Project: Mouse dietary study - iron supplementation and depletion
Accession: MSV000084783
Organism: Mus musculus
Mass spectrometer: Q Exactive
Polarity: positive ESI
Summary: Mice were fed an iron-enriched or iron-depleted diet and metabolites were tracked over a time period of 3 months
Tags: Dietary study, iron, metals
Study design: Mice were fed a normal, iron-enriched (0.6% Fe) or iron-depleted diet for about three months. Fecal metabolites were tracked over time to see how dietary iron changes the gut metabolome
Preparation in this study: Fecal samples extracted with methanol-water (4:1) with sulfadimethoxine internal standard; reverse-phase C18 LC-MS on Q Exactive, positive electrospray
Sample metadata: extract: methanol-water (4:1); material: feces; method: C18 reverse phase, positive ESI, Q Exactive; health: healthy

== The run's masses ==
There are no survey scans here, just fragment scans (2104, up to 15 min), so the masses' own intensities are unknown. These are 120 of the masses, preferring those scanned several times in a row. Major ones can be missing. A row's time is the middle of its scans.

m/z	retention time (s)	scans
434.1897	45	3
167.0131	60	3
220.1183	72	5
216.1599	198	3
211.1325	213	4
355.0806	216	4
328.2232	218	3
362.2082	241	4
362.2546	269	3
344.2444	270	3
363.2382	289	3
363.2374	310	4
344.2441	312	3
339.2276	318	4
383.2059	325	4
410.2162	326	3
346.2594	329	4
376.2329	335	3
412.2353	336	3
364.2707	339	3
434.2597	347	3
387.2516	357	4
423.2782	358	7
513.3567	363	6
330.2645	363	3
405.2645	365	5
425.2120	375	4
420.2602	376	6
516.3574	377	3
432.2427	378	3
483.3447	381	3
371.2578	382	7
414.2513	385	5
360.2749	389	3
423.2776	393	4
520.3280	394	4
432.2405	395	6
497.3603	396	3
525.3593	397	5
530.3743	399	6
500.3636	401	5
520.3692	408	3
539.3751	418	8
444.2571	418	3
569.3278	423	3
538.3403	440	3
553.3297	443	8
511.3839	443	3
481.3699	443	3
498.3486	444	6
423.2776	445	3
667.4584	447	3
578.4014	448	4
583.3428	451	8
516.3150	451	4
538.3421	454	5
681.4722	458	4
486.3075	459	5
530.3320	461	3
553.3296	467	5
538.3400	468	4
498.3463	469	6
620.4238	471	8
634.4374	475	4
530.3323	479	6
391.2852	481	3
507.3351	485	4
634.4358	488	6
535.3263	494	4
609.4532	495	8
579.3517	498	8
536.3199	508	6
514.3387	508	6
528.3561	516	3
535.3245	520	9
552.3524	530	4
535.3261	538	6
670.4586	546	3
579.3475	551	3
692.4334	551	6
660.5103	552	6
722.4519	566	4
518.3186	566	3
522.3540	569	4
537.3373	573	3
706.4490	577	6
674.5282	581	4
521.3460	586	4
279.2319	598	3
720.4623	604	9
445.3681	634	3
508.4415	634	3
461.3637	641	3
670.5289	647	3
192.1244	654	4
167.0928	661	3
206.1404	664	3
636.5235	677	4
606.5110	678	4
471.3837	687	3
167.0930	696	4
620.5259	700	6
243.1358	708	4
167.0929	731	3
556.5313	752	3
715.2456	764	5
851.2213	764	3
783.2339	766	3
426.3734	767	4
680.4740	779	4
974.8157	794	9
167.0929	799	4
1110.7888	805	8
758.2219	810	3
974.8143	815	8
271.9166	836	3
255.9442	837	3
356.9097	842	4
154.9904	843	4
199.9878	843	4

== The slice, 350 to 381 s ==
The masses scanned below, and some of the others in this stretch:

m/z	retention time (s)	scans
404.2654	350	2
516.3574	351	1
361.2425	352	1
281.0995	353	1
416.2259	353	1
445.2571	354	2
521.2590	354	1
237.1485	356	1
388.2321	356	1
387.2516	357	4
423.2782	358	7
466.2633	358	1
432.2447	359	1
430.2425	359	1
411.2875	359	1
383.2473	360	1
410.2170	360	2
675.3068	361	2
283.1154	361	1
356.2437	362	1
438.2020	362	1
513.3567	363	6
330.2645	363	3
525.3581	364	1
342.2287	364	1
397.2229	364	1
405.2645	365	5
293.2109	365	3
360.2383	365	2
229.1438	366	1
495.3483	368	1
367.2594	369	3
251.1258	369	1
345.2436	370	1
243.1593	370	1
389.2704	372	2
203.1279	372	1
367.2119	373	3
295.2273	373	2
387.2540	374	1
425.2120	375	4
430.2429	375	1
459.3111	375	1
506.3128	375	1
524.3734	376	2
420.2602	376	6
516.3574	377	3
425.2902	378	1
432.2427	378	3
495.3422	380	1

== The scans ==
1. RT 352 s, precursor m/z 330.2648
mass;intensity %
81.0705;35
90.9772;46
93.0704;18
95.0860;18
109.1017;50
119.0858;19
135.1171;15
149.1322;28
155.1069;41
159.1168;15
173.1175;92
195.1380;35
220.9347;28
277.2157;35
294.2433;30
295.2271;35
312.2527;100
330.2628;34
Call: Ion formula C18H36NO4+; adduct and structure open.
Annotated peaks: m/z 330.2628 precursor; m/z 295.2271 C18H31O3+ (loss of H2O + NH3); m/z 294.2433 C18H32NO2+ (loss of 2 H2O); m/z 173.1175 C9H17O3+; m/z 159.1168 C12H15+; m/z 155.1069 C9H15O2+; m/z 149.1322 C11H17+; m/z 135.1171 C10H15+; m/z 119.0858 C9H11+; m/z 109.1017 C8H13+; m/z 95.0860 C7H11+; m/z 93.0704 C7H9+; m/z 81.0705 C6H9+

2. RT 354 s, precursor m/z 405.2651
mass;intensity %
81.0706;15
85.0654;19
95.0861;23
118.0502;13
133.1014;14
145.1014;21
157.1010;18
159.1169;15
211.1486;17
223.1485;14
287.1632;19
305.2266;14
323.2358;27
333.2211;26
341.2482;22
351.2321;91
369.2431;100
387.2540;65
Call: Ion formula C24H37O5+; adduct and structure open. Likely class: Steroids and steroid derivatives.
Annotated peaks: m/z 387.2540 C24H35O4+ (loss of H2O); m/z 369.2431 C24H33O3+ (loss of 2 H2O); m/z 351.2321 C24H31O2+ (loss of 3 H2O); m/z 341.2482 C23H33O2+ (loss of CH2O2 + H2O); m/z 333.2211 C24H29O+; m/z 305.2266 C23H29+; m/z 211.1486 C16H19+; m/z 159.1169 C12H15+; m/z 157.1010 C12H13+; m/z 145.1014 C11H13+; m/z 133.1014 C10H13+; m/z 95.0861 C7H11+; m/z 85.0654 C5H9O+; m/z 81.0706 C6H9+

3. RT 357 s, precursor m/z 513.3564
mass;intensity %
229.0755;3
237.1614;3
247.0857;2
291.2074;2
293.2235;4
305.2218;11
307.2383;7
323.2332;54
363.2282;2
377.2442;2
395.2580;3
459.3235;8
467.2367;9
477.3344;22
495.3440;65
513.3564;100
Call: Ranked ion formulas (unconfirmed): C27H49N2O7+, score 0.15.

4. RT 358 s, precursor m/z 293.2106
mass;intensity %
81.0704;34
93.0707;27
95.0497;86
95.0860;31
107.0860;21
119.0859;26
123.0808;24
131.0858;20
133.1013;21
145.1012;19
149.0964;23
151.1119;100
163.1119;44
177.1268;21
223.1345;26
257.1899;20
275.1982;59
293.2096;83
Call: Neutral losses: 2 H2O to 257.1899. By mass alone: 145.1012 C11H13+, 133.1013 C10H13+, 131.0858 C10H11+, 119.0859 C9H11+, 107.0860 C8H11+, 95.0860 C7H11+, 95.0497 C6H7O+, 93.0707 C7H9+, 81.0704 C6H9+.

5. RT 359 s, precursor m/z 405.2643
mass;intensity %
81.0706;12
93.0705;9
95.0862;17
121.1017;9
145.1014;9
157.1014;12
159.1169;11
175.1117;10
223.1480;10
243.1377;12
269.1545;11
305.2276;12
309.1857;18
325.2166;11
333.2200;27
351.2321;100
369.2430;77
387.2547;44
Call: Ion formula C24H37O5+; adduct and structure open.
Annotated peaks: m/z 387.2547 C24H35O4+ (loss of H2O); m/z 369.2430 C24H33O3+ (loss of 2 H2O); m/z 351.2321 C24H31O2+ (loss of 3 H2O); m/z 325.2166 C22H29O2+; m/z 309.1857 C21H25O2+; m/z 305.2276 C23H29+; m/z 243.1377 C16H19O2+; m/z 175.1117 C12H15O+; m/z 159.1169 C12H15+; m/z 157.1014 C12H13+; m/z 145.1014 C11H13+; m/z 121.1017 C9H13+; m/z 95.0862 C7H11+; m/z 93.0705 C7H9+; m/z 81.0706 C6H9+

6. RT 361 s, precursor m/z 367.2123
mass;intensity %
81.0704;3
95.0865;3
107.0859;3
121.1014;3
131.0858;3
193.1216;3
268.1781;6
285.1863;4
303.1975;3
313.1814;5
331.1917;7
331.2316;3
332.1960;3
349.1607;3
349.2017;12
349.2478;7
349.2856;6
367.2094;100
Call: Neutral losses: H2O to 349.2017, 2 H2O to 331.1917, 3 H2O to 313.1814, CH2O2 + H2O to 303.1975. By mass alone: 131.0858 C10H11+, 121.1014 C9H13+, 107.0859 C8H11+, 95.0865 C7H11+, 81.0704 C6H9+.

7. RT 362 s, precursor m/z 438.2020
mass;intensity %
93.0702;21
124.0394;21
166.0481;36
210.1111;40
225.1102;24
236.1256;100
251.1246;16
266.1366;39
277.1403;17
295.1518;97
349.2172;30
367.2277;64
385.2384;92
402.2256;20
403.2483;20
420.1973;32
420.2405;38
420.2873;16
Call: Neutral losses: HCl to 402.2256. By mass alone: 93.0702 C7H9+.

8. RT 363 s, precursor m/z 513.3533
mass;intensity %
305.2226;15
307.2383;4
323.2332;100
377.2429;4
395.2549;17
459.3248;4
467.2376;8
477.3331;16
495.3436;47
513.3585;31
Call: Best ion formula, uncertain: C27H49N2O7+.
Annotated peaks: m/z 513.3585 precursor; m/z 495.3436 C27H47N2O6+ (loss of H2O); m/z 477.3331 C27H45N2O5+ (loss of 2 H2O); m/z 459.3248 C27H43N2O4+ (loss of 3 H2O); m/z 395.2549 C21H35N2O5+; m/z 323.2332 C18H31N2O3+; m/z 305.2226 C18H29N2O2+

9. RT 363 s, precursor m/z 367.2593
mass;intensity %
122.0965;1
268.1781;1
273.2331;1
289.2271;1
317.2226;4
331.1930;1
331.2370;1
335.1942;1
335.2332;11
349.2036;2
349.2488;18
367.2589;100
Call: Likely formula C20H34N2O4 ([M+H]+, ion C20H35N2O4+).
Possible structures for C20H34N2O4 [M+H]+ (probability): CCCCCCC1CCC2(NC(=O)NC2=O)C1CCCCCCC(=O)O: 23%; COC(=O)C=CCCCCC1CNC(=O)N1CCC(O)C1CCCCC1: 3%; none of these: 74%
Annotated peaks: m/z 367.2589 precursor; m/z 349.2488 C20H33N2O3+ (loss of H2O); m/z 335.2332 C19H31N2O3+ (loss of CH4O); m/z 317.2226 C19H29N2O2+; m/z 289.2271 C18H29N2O+ (loss of C2H6O3)

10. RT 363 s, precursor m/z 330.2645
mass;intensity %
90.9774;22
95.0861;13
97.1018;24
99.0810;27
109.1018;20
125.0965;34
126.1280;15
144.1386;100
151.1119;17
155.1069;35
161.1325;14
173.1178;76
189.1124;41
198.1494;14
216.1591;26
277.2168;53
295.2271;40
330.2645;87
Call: Ion formula C18H36NO4+; adduct and structure open.
Annotated peaks: m/z 330.2645 precursor; m/z 295.2271 C18H31O3+ (loss of H2O + NH3); m/z 277.2168 C18H29O2+ (loss of 2 H2O + NH3); m/z 198.1494 C11H20NO2+; m/z 189.1124 C9H17O4+; m/z 173.1178 C9H17O3+; m/z 161.1325 C12H17+; m/z 155.1069 C9H15O2+; m/z 151.1119 C10H15O+; m/z 125.0965 C8H13O+; m/z 109.1018 C8H13+; m/z 99.0810 C6H11O+; m/z 97.1018 C7H13+; m/z 95.0861 C7H11+

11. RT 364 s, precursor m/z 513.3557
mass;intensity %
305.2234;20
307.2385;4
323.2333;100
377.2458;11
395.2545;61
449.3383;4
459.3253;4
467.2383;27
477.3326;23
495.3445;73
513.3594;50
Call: Best ion formula, uncertain: C27H49N2O7+.
Annotated peaks: m/z 513.3594 precursor; m/z 495.3445 C27H47N2O6+ (loss of H2O); m/z 477.3326 C27H45N2O5+ (loss of 2 H2O); m/z 395.2545 C21H35N2O5+; m/z 323.2333 C18H31N2O3+; m/z 307.2385 C18H31N2O2+; m/z 305.2234 C18H29N2O2+

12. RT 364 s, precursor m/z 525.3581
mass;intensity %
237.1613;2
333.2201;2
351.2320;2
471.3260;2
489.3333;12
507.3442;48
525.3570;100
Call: Ranked ion formulas (unconfirmed): C26H54O8P+, score 0.14.

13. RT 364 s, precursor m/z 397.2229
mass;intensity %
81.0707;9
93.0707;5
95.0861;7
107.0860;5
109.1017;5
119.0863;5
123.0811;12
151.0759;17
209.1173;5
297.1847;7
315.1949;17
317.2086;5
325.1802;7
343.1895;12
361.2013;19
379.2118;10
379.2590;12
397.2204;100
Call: Neutral losses: 2 H2O to 361.2013. By mass alone: 123.0811 C8H11O+, 119.0863 C9H11+, 109.1017 C8H13+, 107.0860 C8H11+, 95.0861 C7H11+, 93.0707 C7H9+, 81.0707 C6H9+.

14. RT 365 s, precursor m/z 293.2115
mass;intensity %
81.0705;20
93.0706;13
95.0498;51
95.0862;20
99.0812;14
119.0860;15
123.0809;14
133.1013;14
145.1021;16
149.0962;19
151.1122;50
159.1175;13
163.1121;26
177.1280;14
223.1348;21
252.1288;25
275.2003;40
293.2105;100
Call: Ion formula C18H29O3+; adduct and structure open.
Annotated peaks: m/z 293.2105 precursor; m/z 275.2003 C18H27O2+ (loss of H2O); m/z 223.1348 C13H19O3+ (loss of C5H10); m/z 177.1280 C12H17O+; m/z 163.1121 C11H15O+; m/z 159.1175 C12H15+; m/z 151.1122 C10H15O+; m/z 149.0962 C10H13O+; m/z 145.1021 C11H13+; m/z 133.1013 C10H13+; m/z 123.0809 C8H11O+; m/z 119.0860 C9H11+; m/z 99.0812 C6H11O+; m/z 95.0862 C7H11+; m/z 95.0498 C6H7O+; m/z 93.0706 C7H9+; m/z 81.0705 C6H9+

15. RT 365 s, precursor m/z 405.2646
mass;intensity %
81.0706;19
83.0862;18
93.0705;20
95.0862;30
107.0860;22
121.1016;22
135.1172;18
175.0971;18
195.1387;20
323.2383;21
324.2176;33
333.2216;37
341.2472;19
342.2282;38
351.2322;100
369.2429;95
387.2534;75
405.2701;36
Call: Ion formula C24H37O5+; adduct and structure open. Likely class: Steroids and steroid derivatives.
Annotated peaks: m/z 387.2534 C24H35O4+ (loss of H2O); m/z 369.2429 C24H33O3+ (loss of 2 H2O); m/z 351.2322 C24H31O2+ (loss of 3 H2O); m/z 341.2472 C23H33O2+ (loss of CH2O2 + H2O); m/z 333.2216 C24H29O+; m/z 323.2383 C23H31O+; m/z 195.1387 C12H19O2+; m/z 175.0971 C8H15O4+; m/z 135.1172 C10H15+; m/z 121.1016 C9H13+; m/z 107.0860 C8H11+; m/z 95.0862 C7H11+; m/z 93.0705 C7H9+; m/z 83.0862 C6H11+; m/z 81.0706 C6H9+

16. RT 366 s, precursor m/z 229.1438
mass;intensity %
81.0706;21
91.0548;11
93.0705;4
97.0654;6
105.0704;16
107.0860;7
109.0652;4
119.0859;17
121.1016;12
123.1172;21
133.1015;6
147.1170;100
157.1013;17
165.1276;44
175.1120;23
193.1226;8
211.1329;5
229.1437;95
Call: Level 3: C12H20O4 | [M+H]+ | FA 12:2;O2 or isomer.
Annotated peaks: m/z 229.1437 precursor; m/z 193.1226 C12H17O2+ (loss of 2 H2O); m/z 175.1120 C12H15O+ (loss of 3 H2O); m/z 165.1276 C11H17O+ (loss of CH2O2 + H2O); m/z 157.1013 C12H13+; m/z 147.1170 C11H15+; m/z 133.1015 C10H13+; m/z 123.1172 C9H15+; m/z 121.1016 C9H13+; m/z 119.0859 C9H11+; m/z 109.0652 C7H9O+; m/z 107.0860 C8H11+; m/z 105.0704 C8H9+; m/z 97.0654 C6H9O+; m/z 93.0705 C7H9+; m/z 91.0548 C7H7+; m/z 81.0706 C6H9+

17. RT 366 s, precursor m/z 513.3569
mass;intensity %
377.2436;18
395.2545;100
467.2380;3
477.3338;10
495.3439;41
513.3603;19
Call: Best ion formula, uncertain: C27H49N2O7+.
Annotated peaks: m/z 513.3603 precursor; m/z 495.3439 C27H47N2O6+ (loss of H2O); m/z 477.3338 C27H45N2O5+ (loss of 2 H2O); m/z 395.2545 C21H35N2O5+

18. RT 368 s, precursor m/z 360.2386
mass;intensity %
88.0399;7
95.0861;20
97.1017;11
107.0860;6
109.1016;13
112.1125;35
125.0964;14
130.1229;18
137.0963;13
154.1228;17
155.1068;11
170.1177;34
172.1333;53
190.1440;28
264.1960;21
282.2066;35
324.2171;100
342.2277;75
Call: Likely formula C18H33NO6 ([M+H]+, ion C18H34NO6+).
Annotated peaks: m/z 342.2277 C18H32NO5+ (loss of H2O); m/z 324.2171 C18H30NO4+ (loss of 2 H2O); m/z 282.2066 C16H28NO3+ (loss of C2H6O3); m/z 264.1960 C16H26NO2+; m/z 190.1440 C9H20NO3+; m/z 172.1333 C9H18NO2+; m/z 170.1177 C9H16NO2+; m/z 155.1068 C9H15O2+; m/z 154.1228 C9H16NO+; m/z 137.0963 C9H13O+; m/z 130.1229 C7H16NO+; m/z 125.0964 C8H13O+; m/z 112.1125 C7H14N+; m/z 109.1016 C8H13+; m/z 107.0860 C8H11+; m/z 97.1017 C7H13+; m/z 95.0861 C7H11+; m/z 88.0399 C3H6NO2+

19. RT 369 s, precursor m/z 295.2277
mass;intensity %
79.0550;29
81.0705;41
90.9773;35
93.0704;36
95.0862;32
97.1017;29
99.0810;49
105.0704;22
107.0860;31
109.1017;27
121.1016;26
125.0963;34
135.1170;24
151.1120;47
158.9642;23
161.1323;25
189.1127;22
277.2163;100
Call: Ion formula C18H31O3+; adduct and structure open.
Annotated peaks: m/z 277.2163 C18H29O2+ (loss of H2O); m/z 161.1323 C12H17+; m/z 151.1120 C10H15O+; m/z 135.1170 C10H15+; m/z 125.0963 C8H13O+; m/z 121.1016 C9H13+; m/z 109.1017 C8H13+; m/z 107.0860 C8H11+; m/z 105.0704 C8H9+; m/z 99.0810 C6H11O+; m/z 97.1017 C7H13+; m/z 95.0862 C7H11+; m/z 93.0704 C7H9+; m/z 81.0705 C6H9+; m/z 79.0550 C6H7+

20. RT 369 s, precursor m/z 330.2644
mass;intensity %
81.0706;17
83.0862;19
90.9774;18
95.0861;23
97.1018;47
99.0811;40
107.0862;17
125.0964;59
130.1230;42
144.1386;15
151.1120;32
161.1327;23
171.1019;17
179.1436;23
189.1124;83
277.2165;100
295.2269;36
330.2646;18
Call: Ion formula C18H36NO4+; adduct and structure open.
Annotated peaks: m/z 330.2646 precursor; m/z 295.2269 C18H31O3+ (loss of H2O + NH3); m/z 277.2165 C18H29O2+ (loss of 2 H2O + NH3); m/z 189.1124 C9H17O4+; m/z 179.1436 C12H19O+; m/z 171.1019 C9H15O3+; m/z 161.1327 C12H17+; m/z 151.1120 C10H15O+; m/z 144.1386 C8H18NO+; m/z 130.1230 C7H16NO+; m/z 125.0964 C8H13O+; m/z 107.0862 C8H11+; m/z 99.0811 C6H11O+; m/z 97.1018 C7H13+; m/z 95.0861 C7H11+; m/z 83.0862 C6H11+; m/z 81.0706 C6H9+

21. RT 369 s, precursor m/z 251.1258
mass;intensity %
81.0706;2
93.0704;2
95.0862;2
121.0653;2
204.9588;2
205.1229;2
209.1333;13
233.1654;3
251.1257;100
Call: Comes out with scan 16, and the two masses fit one molecule, C12H20O4, as [M+H]+ there and [M+Na]+ here. So this ion is probably C12H20NaO4+.

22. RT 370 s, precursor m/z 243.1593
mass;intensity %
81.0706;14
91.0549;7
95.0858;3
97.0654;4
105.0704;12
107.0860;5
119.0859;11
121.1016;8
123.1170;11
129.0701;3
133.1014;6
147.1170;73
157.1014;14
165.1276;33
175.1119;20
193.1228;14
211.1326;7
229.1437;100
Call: Tentatively the lipid FA 12:2;O2 methyl ester (C13H22O4, [M+H]+).
Annotated peaks: m/z 229.1437 C12H21O4+ (loss of CH2); m/z 211.1326 C12H19O3+ (loss of CH4O); m/z 193.1228 C12H17O2+; m/z 175.1119 C12H15O+; m/z 165.1276 C11H17O+ (loss of C2H6O3); m/z 157.1014 C12H13+; m/z 147.1170 C11H15+; m/z 133.1014 C10H13+; m/z 123.1170 C9H15+; m/z 121.1016 C9H13+; m/z 119.0859 C9H11+; m/z 107.0860 C8H11+; m/z 105.0704 C8H9+; m/z 97.0654 C6H9O+; m/z 91.0549 C7H7+; m/z 81.0706 C6H9+

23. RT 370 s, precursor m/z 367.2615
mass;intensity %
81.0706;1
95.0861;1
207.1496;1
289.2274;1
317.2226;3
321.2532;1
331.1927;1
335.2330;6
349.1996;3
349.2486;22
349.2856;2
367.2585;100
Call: Likely formula C20H34N2O4 ([M+H]+, ion C20H35N2O4+).
Possible structures for C20H34N2O4 [M+H]+ (probability): CCCCCCC1CCC2(NC(=O)NC2=O)C1CCCCCCC(=O)O: 23%; COC(=O)C=CCCCCC1CNC(=O)N1CCC(O)C1CCCCC1: 3%; none of these: 74%
Annotated peaks: m/z 367.2585 precursor; m/z 349.2486 C20H33N2O3+ (loss of H2O); m/z 335.2330 C19H31N2O3+ (loss of CH4O); m/z 321.2532 C19H33N2O2+ (loss of CH2O2); m/z 317.2226 C19H29N2O2+; m/z 289.2274 C18H29N2O+ (loss of C2H6O3)

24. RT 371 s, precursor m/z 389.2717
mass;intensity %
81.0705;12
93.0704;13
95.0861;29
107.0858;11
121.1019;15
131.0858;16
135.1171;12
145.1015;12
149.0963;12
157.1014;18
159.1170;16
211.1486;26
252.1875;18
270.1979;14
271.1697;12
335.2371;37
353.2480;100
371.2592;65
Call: Likely formula C24H40O6 ([M+H-2H2O]+, ion C24H37O4+). Likely class: Steroids and steroid derivatives.
Possible structures (probability): 3beta,7alpha,12alpha-Trihydroxychol-5-en-24-oic Acid, CC(CCC(=O)O)C1CCC2C3C(O)C=C4CC(O)CCC4(C)C3CC(O)C12C as [M+H-H2O]+: 11%; CC(CCC(=O)O)C1CCC2C3C(O)C(O)C4CC(O)CCC4(C)C3CC(O)C12C as [M+H-2H2O]+: 5%; CC(CCC(=O)O)C1CCC2C3C(=O)C(O)C4CC(O)CCC4(C)C3CCC12C as [M+H-H2O]+: 4%; none of these: 80%
Annotated peaks: m/z 371.2592 C24H35O3+ (loss of H2O); m/z 353.2480 C24H33O2+ (loss of 2 H2O); m/z 335.2371 C24H31O+ (loss of 3 H2O); m/z 271.1697 C18H23O2+; m/z 270.1979 C19H26O+•; m/z 252.1875 C19H24+•; m/z 211.1486 C16H19+; m/z 159.1170 C12H15+; m/z 157.1014 C12H13+; m/z 149.0963 C10H13O+; m/z 145.1015 C11H13+; m/z 135.1171 C10H15+; m/z 131.0858 C10H11+; m/z 121.1019 C9H13+; m/z 107.0858 C8H11+; m/z 95.0861 C7H11+; m/z 93.0704 C7H9+; m/z 81.0705 C6H9+

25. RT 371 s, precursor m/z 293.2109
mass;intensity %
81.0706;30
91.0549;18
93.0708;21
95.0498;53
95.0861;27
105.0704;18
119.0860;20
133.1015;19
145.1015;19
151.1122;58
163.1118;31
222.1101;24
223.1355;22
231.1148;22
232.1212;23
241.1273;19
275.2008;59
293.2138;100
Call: Ion formula C18H29O3+; adduct and structure open.
Annotated peaks: m/z 293.2138 precursor; m/z 275.2008 C18H27O2+ (loss of H2O); m/z 163.1118 C11H15O+; m/z 151.1122 C10H15O+; m/z 145.1015 C11H13+; m/z 133.1015 C10H13+; m/z 119.0860 C9H11+; m/z 105.0704 C8H9+; m/z 95.0861 C7H11+; m/z 95.0498 C6H7O+; m/z 93.0708 C7H9+; m/z 91.0549 C7H7+; m/z 81.0706 C6H9+

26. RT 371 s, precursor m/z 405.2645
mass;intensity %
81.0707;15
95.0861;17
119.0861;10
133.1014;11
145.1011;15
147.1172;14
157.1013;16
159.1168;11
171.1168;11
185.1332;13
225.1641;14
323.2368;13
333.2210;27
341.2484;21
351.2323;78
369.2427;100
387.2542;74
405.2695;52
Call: C24H36O5, [M+H]+: 3a-7,12-diketo-cholanic-acid or an isomer (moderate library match). CC(CCC(=O)O)C1CCC2C3C(=O)CC4CC(O)CCC4(C)C3CC(=O)C12C.
Annotated peaks: m/z 405.2695 precursor; m/z 387.2542 C24H35O4+ (loss of H2O); m/z 369.2427 C24H33O3+ (loss of 2 H2O); m/z 351.2323 C24H31O2+ (loss of 3 H2O); m/z 341.2484 C23H33O2+ (loss of CH2O2 + H2O); m/z 333.2210 C24H29O+; m/z 323.2368 C23H31O+; m/z 185.1332 C14H17+; m/z 171.1168 C13H15+; m/z 159.1168 C12H15+; m/z 157.1013 C12H13+; m/z 147.1172 C11H15+; m/z 145.1011 C11H13+; m/z 133.1014 C10H13+; m/z 119.0861 C9H11+; m/z 95.0861 C7H11+

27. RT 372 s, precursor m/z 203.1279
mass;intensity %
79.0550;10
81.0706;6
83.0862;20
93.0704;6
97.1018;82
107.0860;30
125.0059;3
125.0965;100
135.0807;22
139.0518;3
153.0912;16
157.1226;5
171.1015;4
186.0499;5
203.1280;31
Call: [M+H]+ of C10H18O4; a weak lead is COC(=O)CCCCCCCC(=O)O or something close to it.
Possible structures for C10H18O4 [M+H]+ (probability): COC(=O)CCCCCCCC(=O)O: 39%; Sebacic acid, O=C(O)CCCCCCCCC(=O)O: 9%; none of these: 52%
Annotated peaks: m/z 203.1280 precursor; m/z 157.1226 C9H17O2+ (loss of CH2O2); m/z 153.0912 C9H13O2+; m/z 135.0807 C9H11O+; m/z 125.0965 C8H13O+ (loss of C2H6O3); m/z 107.0860 C8H11+; m/z 97.1018 C7H13+; m/z 93.0704 C7H9+; m/z 83.0862 C6H11+; m/z 81.0706 C6H9+; m/z 79.0550 C6H7+

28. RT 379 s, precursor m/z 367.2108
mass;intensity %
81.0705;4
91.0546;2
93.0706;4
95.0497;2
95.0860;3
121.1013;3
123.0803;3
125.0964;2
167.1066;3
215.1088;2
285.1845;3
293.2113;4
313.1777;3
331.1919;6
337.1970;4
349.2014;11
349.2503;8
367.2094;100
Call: Neutral losses: H2O to 349.2014, C2H2O3 to 293.2113. By mass alone: 121.1013 C9H13+, 95.0860 C7H11+, 95.0497 C6H7O+, 93.0706 C7H9+, 91.0546 C7H7+, 81.0705 C6H9+. Possible markers: 91.0546 (benzyl or tropylium).

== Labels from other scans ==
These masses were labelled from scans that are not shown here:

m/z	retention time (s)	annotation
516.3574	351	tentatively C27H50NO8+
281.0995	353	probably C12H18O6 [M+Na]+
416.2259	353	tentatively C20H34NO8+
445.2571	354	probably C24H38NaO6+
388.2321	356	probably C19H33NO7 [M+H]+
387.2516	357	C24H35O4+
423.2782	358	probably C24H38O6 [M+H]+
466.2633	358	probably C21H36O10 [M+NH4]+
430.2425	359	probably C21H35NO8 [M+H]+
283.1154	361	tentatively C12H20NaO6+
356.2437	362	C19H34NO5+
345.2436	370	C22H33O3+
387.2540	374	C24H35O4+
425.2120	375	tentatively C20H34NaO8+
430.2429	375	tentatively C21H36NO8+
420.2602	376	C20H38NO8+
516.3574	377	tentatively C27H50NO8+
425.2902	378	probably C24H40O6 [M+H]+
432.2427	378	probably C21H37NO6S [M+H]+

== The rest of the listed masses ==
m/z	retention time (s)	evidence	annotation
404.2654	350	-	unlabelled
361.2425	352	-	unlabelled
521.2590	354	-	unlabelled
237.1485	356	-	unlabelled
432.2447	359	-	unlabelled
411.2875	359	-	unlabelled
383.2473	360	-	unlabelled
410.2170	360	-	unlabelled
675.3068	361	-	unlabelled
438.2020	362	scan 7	unlabelled
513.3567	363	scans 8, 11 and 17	tentatively C27H49N2O7+
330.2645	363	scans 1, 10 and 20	C18H36NO4+
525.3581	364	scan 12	unlabelled
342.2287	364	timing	probably [M+H-H2O]+ of the molecule that gives 360.2383 (C18H33NO6)
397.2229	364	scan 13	unlabelled
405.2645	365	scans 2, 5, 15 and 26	tentatively 3a-7,12-diketo-cholanic-acid or an isomer, C24H36O5 [M+H]+
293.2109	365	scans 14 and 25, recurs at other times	C18H29O3+ (perhaps background, or a peak's tail)
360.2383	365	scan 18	probably C18H33NO6 [M+H]+
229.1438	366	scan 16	tentatively FA 12:2;O2 or an isomer, C12H20O4 [M+H]+
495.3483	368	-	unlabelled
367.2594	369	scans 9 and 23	probably C20H34N2O4 [M+H]+
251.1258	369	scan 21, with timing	probably [M+Na]+ of the molecule that gives 229.1438 (tentatively FA 12:2;O2 or an isomer)
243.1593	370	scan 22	tentatively FA 12:2;O2 methyl ester, C13H22O4 [M+H]+
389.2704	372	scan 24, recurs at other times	probably C24H40O6 [M+H-2H2O]+ (perhaps background, or a peak's tail)
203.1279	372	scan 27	tentatively COC(=O)CCCCCCCC(=O)O or an isomer, C10H18O4 [M+H]+
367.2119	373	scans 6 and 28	unlabelled
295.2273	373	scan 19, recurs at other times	C18H31O3+ (perhaps background, or a peak's tail)
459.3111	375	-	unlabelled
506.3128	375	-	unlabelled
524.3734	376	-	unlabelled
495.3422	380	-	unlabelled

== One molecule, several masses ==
- At 365 s, 2 masses probably come from one molecule, C18H33NO6: 360.2383 [M+H]+ and 342.2287 [M+H-H2O]+.
- At 366 s, 2 masses probably come from one molecule, tentatively FA 12:2;O2 or an isomer (C12H20O4): 229.1438 [M+H]+ and 251.1258 [M+Na]+.